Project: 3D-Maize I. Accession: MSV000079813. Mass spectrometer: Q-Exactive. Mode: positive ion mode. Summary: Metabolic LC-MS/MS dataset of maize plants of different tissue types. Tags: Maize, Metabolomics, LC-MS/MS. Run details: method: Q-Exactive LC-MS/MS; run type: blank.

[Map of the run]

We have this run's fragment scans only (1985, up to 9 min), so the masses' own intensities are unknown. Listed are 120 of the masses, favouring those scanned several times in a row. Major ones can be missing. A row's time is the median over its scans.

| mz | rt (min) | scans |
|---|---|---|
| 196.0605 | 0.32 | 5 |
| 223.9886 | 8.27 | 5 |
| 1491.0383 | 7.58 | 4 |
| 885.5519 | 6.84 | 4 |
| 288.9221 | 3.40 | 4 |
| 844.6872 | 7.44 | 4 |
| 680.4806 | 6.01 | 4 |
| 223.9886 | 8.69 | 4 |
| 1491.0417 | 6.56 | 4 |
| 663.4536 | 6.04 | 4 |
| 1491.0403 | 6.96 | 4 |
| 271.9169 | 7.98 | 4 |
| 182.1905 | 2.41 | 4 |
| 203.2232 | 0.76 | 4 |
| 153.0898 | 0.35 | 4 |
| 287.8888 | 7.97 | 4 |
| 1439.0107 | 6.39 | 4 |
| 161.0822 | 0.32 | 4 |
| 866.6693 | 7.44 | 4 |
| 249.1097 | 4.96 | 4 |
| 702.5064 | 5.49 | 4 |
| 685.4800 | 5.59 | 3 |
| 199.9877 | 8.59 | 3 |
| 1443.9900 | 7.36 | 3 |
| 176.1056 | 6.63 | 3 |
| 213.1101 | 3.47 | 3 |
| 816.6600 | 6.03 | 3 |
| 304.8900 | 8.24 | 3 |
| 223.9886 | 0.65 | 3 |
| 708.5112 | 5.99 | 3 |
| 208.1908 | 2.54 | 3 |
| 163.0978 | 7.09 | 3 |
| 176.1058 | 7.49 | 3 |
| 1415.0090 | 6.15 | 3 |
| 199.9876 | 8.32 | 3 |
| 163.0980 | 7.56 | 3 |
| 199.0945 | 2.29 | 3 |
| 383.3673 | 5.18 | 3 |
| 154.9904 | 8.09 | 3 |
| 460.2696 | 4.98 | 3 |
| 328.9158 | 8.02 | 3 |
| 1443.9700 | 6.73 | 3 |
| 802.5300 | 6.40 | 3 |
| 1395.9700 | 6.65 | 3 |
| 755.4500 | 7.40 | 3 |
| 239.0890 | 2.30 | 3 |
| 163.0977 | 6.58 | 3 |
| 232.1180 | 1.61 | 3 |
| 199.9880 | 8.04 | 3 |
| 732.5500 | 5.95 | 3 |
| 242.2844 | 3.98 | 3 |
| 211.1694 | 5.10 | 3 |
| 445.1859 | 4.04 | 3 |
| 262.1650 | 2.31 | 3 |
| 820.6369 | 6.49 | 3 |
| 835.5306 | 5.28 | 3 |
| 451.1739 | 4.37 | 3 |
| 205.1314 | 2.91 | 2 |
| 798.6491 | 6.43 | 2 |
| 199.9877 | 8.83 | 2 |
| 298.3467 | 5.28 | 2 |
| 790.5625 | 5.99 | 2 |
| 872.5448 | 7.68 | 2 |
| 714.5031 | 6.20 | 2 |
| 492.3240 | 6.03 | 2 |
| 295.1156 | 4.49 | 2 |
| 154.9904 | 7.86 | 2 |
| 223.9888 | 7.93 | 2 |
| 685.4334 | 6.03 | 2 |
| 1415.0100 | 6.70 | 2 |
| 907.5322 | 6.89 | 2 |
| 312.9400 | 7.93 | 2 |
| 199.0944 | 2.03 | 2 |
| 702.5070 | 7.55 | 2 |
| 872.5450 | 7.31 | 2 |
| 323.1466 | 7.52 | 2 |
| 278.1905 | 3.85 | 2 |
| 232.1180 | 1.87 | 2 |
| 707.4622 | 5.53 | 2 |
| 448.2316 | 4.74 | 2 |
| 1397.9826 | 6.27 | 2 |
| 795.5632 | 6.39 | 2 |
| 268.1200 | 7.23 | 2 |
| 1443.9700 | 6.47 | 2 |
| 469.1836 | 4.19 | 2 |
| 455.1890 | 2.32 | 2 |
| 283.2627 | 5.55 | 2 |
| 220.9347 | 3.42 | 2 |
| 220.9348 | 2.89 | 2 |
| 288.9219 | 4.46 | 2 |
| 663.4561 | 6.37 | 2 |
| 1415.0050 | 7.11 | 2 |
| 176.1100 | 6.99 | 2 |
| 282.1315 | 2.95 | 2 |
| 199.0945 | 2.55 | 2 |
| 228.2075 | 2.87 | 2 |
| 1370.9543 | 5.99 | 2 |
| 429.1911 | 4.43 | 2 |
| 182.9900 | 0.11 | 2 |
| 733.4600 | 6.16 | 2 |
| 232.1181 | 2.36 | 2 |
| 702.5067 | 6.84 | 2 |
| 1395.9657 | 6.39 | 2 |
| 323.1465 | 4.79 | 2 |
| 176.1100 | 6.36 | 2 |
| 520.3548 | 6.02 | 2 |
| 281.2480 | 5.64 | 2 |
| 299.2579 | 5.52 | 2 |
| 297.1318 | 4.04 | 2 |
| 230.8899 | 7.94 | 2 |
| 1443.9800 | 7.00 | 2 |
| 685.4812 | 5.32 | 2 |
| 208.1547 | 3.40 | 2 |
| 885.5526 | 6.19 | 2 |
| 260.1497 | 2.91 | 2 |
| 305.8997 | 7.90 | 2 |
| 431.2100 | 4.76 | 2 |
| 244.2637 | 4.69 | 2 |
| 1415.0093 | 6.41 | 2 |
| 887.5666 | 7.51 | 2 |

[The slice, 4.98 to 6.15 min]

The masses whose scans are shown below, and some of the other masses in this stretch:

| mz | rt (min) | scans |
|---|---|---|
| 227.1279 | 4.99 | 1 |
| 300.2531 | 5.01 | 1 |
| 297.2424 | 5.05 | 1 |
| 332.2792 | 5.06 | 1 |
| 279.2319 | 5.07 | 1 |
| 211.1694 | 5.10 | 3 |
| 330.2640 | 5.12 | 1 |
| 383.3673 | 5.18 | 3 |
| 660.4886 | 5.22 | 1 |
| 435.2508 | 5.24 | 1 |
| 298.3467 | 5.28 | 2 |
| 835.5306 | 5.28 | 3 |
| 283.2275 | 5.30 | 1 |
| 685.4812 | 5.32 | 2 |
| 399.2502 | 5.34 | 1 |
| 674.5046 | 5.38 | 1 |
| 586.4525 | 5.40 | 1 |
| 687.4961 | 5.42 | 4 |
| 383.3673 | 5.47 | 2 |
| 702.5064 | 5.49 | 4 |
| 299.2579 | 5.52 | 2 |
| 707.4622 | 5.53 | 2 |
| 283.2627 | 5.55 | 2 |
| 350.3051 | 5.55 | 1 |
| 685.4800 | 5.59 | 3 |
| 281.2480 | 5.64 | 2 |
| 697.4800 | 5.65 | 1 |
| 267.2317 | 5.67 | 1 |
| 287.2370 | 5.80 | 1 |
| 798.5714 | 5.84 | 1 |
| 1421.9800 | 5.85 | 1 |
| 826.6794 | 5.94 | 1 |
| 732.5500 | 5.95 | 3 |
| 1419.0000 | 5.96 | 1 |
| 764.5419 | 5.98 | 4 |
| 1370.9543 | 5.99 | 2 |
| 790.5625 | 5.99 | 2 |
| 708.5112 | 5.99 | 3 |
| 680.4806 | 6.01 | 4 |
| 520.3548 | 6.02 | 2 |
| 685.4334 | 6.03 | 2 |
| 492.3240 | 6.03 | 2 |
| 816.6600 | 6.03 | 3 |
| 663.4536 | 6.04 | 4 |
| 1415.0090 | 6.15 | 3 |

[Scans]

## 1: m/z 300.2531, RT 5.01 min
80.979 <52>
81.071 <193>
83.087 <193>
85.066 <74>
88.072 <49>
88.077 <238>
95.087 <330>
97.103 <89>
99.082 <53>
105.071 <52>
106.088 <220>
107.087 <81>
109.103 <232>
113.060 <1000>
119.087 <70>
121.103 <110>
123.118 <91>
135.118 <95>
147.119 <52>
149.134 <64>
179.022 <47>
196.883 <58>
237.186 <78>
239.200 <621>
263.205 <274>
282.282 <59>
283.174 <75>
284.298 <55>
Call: The ion is C17H34NO3+. Estimated probability 1.00.
Annotated peaks:
  81.071 C6H9+
  85.066 C5H9O+
  105.071 C8H9+
  113.060 C6H9O2+
  119.087 C9H11+
  135.118 C10H15+
  237.186 C15H25O2+
  239.200 C15H27O2+ loss of C2H7NO

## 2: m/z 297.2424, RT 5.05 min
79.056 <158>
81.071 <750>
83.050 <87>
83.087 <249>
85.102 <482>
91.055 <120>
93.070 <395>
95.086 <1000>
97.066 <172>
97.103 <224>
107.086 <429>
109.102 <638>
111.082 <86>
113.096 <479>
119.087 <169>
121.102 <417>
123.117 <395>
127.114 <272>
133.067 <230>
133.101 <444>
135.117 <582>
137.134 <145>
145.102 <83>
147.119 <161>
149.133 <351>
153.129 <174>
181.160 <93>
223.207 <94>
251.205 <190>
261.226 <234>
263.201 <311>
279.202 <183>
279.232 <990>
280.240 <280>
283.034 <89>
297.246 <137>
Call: The ion is C18H33O3+. Estimated probability 1.00.
Annotated peaks:
  81.071 C6H9+
  83.050 C5H7O+
  85.102 C6H13+
  91.055 C7H7+
  93.070 C7H9+
  95.086 C7H11+
  107.086 C8H11+
  109.102 C8H13+
  111.082 C7H11O+
  113.096 C7H13O+
  121.102 C9H13+
  123.117 C9H15+
  133.101 C10H13+
  135.117 C10H15+
  145.102 C11H13+
  149.133 C11H17+
  181.160 C12H21O+
  223.207 C15H27O+ loss of C3H6O2
  263.201 C17H27O2+
  279.232 C18H31O2+ loss of H2O
  297.246 C18H33O3+ (precursor)

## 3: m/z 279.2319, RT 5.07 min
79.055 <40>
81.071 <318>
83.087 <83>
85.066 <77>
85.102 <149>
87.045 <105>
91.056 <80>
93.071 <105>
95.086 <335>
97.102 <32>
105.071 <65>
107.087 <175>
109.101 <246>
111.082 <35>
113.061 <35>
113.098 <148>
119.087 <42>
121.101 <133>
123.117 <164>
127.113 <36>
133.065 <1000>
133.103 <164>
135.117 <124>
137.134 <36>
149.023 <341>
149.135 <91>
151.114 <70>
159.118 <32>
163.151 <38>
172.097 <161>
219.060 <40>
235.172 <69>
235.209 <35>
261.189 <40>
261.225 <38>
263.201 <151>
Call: The ion is C18H31O2+. Estimated probability 1.00.
Annotated peaks:
  79.055 C6H7+
  81.071 C6H9+
  85.102 C6H13+
  95.086 C7H11+
  105.071 C8H9+
  109.101 C8H13+
  119.087 C9H11+
  121.101 C9H13+
  123.117 C9H15+
  133.065 C9H9O+
  135.117 C10H15+
  263.201 C17H27O2+ loss of CH4

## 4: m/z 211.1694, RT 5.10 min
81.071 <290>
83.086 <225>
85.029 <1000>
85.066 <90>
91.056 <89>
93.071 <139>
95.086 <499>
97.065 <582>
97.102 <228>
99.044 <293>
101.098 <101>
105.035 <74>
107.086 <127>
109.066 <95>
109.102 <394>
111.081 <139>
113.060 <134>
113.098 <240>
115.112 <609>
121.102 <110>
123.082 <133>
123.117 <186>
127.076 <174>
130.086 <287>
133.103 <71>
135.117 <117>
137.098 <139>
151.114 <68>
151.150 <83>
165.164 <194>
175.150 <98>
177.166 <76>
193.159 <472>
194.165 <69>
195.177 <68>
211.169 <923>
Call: The ion is C13H23O2+. Estimated probability 0.99.
Annotated peaks:
  81.071 C6H9+
  83.086 C6H11+
  85.029 C4H5O2+
  93.071 C7H9+
  95.086 C7H11+
  97.065 C6H9O+
  97.102 C7H13+
  99.044 C5H7O2+
  107.086 C8H11+
  109.102 C8H13+
  111.081 C7H11O+
  113.060 C6H9O2+ loss of C7H14
  115.112 C7H15O+ loss of C6H8O
  121.102 C9H13+ loss of C4H10O2
  123.117 C9H15+ loss of C4H8O2
  127.076 C7H11O2+ loss of C6H12
  135.117 C10H15+ loss of C3H8O2
  165.164 C12H21+ loss of CH2O2
  193.159 C13H21O+ loss of H2O
  211.169 C13H23O2+ (precursor)

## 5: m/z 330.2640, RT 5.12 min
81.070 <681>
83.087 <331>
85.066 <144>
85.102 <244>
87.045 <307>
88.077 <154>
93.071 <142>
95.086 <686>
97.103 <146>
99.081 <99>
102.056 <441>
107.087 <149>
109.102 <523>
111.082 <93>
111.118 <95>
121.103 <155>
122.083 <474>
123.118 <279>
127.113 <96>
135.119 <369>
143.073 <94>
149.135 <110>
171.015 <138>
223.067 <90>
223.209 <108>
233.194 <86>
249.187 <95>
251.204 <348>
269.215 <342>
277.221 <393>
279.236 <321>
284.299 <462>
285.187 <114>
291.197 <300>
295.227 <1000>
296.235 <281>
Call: The ion is C18H36NO4+. Estimated probability 0.98.
Annotated peaks:
  81.070 C6H9+
  83.087 C6H11+
  85.066 C5H9O+
  85.102 C6H13+
  93.071 C7H9+
  95.086 C7H11+
  97.103 C7H13+
  99.081 C6H11O+
  107.087 C8H11+
  109.102 C8H13+
  111.082 C7H11O+
  123.118 C9H15+
  249.187 C16H25O2+
  295.227 C18H31O3+ loss of H2O + NH3

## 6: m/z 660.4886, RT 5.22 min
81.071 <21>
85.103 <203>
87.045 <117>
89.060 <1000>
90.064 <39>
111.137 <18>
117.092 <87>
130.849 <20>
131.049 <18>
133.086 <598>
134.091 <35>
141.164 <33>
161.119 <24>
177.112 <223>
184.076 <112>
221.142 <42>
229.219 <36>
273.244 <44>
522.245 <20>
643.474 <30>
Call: Ion C32H70NO12+, likely [M+NH4]+ of C32H66O12; structure open. Estimated probability 0.96.
Chance of each structure for C32H66O12 [M+NH4]+:
  CCCCCCCCCCOCCOCCOCCOCCOCCOCCOCCOCCOCCOCCOCCO: 0.47
  not listed: 0.53
Annotated peaks:
  89.060 C4H9O2+
  133.086 C6H13O3+
  177.112 C8H17O4+
  184.076 C12H10NO+
  273.244 C16H33O3+

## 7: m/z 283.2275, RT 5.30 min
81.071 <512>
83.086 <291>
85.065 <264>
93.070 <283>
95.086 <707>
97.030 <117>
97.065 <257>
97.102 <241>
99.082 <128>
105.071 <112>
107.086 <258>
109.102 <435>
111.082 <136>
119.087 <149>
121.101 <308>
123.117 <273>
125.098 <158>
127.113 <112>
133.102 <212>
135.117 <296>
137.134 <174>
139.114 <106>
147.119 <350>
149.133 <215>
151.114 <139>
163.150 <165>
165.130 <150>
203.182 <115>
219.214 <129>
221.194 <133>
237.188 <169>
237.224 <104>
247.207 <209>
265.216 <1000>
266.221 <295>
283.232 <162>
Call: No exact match. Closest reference: FA 18:2;O ([M+H]+ 297.2424), shifted by -14.0157 (-CH2). That gives C17H30O3 ([M+H]+). The formula is firmer than the structure.
Annotated peaks:
  81.071 C6H9+
  83.086 C6H11+
  85.065 C5H9O+
  93.070 C7H9+
  95.086 C7H11+
  97.065 C6H9O+
  97.102 C7H13+
  105.071 C8H9+
  107.086 C8H11+
  109.102 C8H13+
  121.101 C9H13+
  123.117 C9H15+
  127.113 C8H15O+
  133.102 C10H13+
  135.117 C10H15+
  149.133 C11H17+
  247.207 C17H27O+ loss of 2 H2O
  265.216 C17H29O2+ loss of H2O

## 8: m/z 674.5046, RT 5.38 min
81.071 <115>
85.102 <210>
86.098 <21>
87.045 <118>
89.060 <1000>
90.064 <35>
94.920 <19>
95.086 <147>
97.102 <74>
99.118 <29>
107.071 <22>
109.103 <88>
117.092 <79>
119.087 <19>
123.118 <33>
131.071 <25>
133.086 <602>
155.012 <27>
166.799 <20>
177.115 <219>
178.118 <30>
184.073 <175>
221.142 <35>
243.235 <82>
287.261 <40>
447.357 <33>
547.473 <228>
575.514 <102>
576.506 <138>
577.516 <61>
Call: The ion is C33H72NO12+. Estimated probability 0.97. Class: Organooxygen compounds.
Annotated peaks:
  85.102 C6H13+
  89.060 C4H9O2+
  95.086 C7H11+
  97.102 C7H13+
  117.092 C6H13O2+
  133.086 C6H13O3+
  177.115 C11H15NO+•

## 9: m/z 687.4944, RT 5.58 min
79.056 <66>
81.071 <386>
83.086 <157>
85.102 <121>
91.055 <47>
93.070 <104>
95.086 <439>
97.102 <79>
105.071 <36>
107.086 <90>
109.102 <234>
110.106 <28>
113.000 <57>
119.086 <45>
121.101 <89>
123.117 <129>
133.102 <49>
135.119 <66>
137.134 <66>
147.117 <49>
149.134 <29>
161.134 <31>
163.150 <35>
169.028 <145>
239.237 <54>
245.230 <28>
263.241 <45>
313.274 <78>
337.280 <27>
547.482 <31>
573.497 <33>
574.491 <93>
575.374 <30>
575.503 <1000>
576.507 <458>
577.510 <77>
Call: Ion C38H72O8P+, likely [M+H]+ of C38H71O8P; structure open. Estimated probability 0.97.
Annotated peaks:
  81.071 C6H9+
  83.086 C6H11+
  85.102 C6H13+
  91.055 C7H7+
  93.070 C7H9+
  95.086 C7H11+
  97.102 C7H13+
  107.086 C8H11+
  109.102 C8H13+
  113.000 CH6O4P+
  119.086 C9H11+
  121.101 C9H13+
  123.117 C9H15+
  133.102 C10H13+
  147.117 C11H15+
  239.237 C16H31O+
  313.274 C19H37O3+
  575.503 C37H67O4+

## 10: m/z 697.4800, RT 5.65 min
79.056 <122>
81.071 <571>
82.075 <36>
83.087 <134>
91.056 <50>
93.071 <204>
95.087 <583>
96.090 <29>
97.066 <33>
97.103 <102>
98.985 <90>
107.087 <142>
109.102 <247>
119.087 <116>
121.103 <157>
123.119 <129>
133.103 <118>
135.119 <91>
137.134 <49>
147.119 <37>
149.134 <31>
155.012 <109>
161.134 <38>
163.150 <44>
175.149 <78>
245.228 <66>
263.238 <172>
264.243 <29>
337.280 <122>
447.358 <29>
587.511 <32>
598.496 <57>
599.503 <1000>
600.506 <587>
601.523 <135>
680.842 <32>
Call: The ion is C39H70O8P+. This ion alone may not settle the call. Estimated probability 0.94.
Annotated peaks:
  81.071 C6H9+
  91.056 C7H7+
  93.071 C7H9+
  98.985 H4O4P+
  109.102 C8H13+
  119.087 C9H11+
  137.134 C10H17+
  175.149 C13H19+
  245.228 C18H29+
  263.238 C18H31O+
  599.503 C39H67O4+ loss of H3PO4
  601.523 C39H69O4+ loss of HO4P

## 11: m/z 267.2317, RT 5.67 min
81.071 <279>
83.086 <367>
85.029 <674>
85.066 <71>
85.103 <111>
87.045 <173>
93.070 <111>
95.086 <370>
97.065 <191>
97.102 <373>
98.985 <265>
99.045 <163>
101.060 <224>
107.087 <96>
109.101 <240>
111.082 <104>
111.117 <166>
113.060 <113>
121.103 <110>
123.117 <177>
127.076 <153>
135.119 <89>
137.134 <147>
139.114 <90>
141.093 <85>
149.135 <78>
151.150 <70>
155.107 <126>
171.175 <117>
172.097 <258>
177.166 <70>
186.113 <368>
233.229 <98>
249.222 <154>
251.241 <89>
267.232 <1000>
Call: The ion is C17H31O2+. Estimated probability 0.93.
Annotated peaks:
  81.071 C6H9+
  83.086 C6H11+
  85.029 C4H5O2+
  87.045 C4H7O2+
  93.070 C7H9+
  95.086 C7H11+
  97.065 C6H9O+
  97.102 C7H13+
  99.045 C5H7O2+
  101.060 C5H9O2+
  109.101 C8H13+
  111.117 C8H15+
  113.060 C6H9O2+
  123.117 C9H15+
  127.076 C7H11O2+
  155.107 C9H15O2+
  171.175 C11H23O+ loss of C6H8O
  249.222 C17H29O+ loss of H2O
  267.232 C17H31O2+ (precursor)

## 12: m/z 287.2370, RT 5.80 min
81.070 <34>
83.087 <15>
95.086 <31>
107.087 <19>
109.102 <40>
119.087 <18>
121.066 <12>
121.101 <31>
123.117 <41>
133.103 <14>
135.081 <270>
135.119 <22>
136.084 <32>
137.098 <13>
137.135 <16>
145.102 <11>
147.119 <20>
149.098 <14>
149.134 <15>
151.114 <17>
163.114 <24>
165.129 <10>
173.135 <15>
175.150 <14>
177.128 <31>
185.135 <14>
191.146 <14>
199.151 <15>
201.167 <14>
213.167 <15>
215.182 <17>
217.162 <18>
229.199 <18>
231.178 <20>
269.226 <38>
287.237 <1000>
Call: The ion is C20H31O+. Estimated probability 1.00.
Annotated peaks:
  81.070 C6H9+
  95.086 C7H11+
  107.087 C8H11+
  109.102 C8H13+
  121.066 C8H9O+
  121.101 C9H13+
  123.117 C9H15+
  135.081 C9H11O+
  145.102 C11H13+
  177.128 C12H17O+
  287.237 C20H31O+ (precursor)

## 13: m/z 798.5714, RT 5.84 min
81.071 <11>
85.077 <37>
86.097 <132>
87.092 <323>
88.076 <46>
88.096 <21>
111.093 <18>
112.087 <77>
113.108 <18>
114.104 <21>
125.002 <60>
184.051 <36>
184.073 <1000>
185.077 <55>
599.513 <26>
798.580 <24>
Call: Lipid PC 36:4;O (C44H80NO9P, [M+H]+); chains and positions are not fixed. Estimated probability 0.93.
Annotated peaks:
  86.097 C5H12N+
  88.076 C4H10NO+
  184.073 C5H15NO4P+

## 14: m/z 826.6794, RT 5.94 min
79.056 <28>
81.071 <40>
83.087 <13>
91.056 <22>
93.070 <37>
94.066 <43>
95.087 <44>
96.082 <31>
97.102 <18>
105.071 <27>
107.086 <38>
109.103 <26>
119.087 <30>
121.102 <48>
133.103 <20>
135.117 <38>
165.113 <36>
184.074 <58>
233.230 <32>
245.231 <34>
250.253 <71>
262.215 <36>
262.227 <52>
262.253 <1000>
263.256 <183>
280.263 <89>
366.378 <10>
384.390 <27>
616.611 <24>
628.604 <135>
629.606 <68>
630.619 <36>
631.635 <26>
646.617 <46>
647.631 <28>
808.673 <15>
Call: Ion C48H92NO9+, likely [M+H]+ of C48H91NO9; structure open. Estimated probability 0.98. Class: Sphingolipids.
Annotated peaks:
  94.066 C6H8N+
  121.102 C9H13+
  250.253 C17H32N+
  262.253 C18H32N+
  280.263 C18H34NO+
  628.604 C42H78NO2+
  629.606 C46H77+
  646.617 C42H80NO3+

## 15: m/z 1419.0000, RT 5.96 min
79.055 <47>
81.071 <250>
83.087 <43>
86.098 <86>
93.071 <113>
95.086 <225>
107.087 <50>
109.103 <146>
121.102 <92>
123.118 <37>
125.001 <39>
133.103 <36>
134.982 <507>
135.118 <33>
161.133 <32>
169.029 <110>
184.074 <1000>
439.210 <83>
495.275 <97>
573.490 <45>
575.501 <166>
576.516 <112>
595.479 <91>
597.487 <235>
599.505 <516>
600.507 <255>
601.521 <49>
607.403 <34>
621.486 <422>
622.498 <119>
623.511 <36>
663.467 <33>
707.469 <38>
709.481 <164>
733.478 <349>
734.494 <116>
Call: Fragments with one fitting formula: 121.102 C9H13+, 95.086 C7H11+, 81.071 C6H9+. No confident formula. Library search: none.

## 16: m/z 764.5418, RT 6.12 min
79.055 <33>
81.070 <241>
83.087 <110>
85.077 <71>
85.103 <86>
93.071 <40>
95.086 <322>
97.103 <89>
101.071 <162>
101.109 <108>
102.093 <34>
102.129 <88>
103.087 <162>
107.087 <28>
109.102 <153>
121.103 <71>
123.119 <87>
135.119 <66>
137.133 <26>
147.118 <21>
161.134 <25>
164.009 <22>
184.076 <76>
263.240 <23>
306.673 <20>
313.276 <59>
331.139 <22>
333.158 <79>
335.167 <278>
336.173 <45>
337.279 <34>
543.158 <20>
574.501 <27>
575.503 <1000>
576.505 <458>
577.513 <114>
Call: Fragments are those of a phosphatidylglycerol (or its isomer BMP). Mass fits PG 34:2, C40H75O10P, as [M+NH4]+.
Annotated peaks:
  81.070 C6H9+
  95.086 C7H11+
  109.102 C8H13+
  121.103 C9H13+
  313.276 C19H37O3+
  335.167 C22H23O3+
  575.503 C37H67O4+

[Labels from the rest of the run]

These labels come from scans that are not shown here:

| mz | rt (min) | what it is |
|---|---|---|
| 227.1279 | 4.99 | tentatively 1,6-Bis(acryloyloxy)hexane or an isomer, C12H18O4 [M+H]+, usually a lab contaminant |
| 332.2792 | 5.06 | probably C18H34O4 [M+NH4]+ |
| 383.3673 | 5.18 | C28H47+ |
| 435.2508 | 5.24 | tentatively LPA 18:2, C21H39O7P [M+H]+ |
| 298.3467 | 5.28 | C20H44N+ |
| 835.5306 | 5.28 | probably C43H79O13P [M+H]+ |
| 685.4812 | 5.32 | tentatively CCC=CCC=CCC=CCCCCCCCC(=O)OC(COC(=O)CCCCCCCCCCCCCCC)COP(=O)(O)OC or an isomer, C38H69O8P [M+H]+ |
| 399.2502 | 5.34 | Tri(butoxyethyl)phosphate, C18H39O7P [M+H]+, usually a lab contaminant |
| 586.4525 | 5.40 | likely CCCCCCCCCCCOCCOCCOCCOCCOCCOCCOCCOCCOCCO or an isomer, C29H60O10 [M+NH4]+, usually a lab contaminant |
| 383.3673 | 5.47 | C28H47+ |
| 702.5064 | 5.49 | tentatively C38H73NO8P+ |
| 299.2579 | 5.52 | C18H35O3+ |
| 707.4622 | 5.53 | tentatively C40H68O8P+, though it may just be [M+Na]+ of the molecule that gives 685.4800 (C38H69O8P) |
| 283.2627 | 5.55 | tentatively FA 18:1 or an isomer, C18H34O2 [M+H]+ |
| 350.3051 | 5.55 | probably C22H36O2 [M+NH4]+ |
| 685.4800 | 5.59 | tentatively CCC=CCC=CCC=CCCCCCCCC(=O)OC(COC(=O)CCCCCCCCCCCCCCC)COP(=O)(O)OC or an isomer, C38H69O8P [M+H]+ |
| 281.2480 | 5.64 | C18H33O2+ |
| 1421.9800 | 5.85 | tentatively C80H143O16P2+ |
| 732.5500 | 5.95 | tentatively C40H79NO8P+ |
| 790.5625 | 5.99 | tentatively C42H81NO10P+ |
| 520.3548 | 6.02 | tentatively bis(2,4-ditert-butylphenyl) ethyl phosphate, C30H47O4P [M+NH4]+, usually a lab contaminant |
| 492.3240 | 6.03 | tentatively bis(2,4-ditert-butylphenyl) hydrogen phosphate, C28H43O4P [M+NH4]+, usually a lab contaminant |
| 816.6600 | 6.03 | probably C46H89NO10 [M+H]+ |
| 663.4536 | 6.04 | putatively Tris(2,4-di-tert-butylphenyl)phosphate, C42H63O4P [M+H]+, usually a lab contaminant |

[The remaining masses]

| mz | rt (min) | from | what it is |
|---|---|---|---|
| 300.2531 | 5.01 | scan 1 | C17H34NO3+ |
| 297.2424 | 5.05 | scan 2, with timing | probably [M+H-H2O]+ of the molecule that gives 332.2792 (C18H34O4) |
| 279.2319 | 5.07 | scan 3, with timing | probably [M+H-2H2O]+ of the molecule that gives 332.2792 (C18H34O4) |
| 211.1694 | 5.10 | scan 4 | C13H23O2+ |
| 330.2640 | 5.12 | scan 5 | C18H36NO4+ |
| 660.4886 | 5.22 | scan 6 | probably C32H66O12 [M+NH4]+ |
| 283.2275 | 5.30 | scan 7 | probably C17H30O3 [M+H]+ |
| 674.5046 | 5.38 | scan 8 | C33H72NO12+, in a PEG-type series, so probably a contaminant |
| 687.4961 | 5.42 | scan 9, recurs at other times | probably C38H71O8P [M+H]+ (perhaps background, or a peak's tail) |
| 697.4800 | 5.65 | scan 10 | probably C39H70O8P+ |
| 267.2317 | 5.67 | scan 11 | C17H31O2+ |
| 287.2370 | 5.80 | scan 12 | C20H31O+ |
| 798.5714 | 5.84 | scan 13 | PC 36:4;O, C44H80NO9P [M+H]+ |
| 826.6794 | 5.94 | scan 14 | probably C48H91NO9 [M+H]+ |
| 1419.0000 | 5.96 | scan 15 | unknown |
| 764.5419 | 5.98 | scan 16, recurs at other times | PG 34:2 or its isomer BMP, C40H75O10P [M+NH4]+ (perhaps background, or a peak's tail) |
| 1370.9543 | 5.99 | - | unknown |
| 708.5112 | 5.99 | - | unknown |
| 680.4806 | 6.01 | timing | probably [M+NH4]+ of the molecule that gives 663.4536 (putatively Tris(2,4-di-tert-butylphenyl)phosphate), usually a lab contaminant |
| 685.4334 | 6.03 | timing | probably [M+Na]+ of the molecule that gives 663.4536 (putatively Tris(2,4-di-tert-butylphenyl)phosphate), usually a lab contaminant |
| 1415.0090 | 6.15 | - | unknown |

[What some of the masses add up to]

- At 5.06 min, 3 masses probably come from one molecule, C18H34O4: 332.2792 [M+NH4]+, 297.2424 [M+H-H2O]+ and 279.2319 [M+H-2H2O]+.
- At 6.04 min, 3 masses probably come from one molecule, putatively Tris(2,4-di-tert-butylphenyl)phosphate (C42H63O4P), usually a lab contaminant: 663.4536 [M+H]+, 685.4334 [M+Na]+ and 680.4806 [M+NH4]+.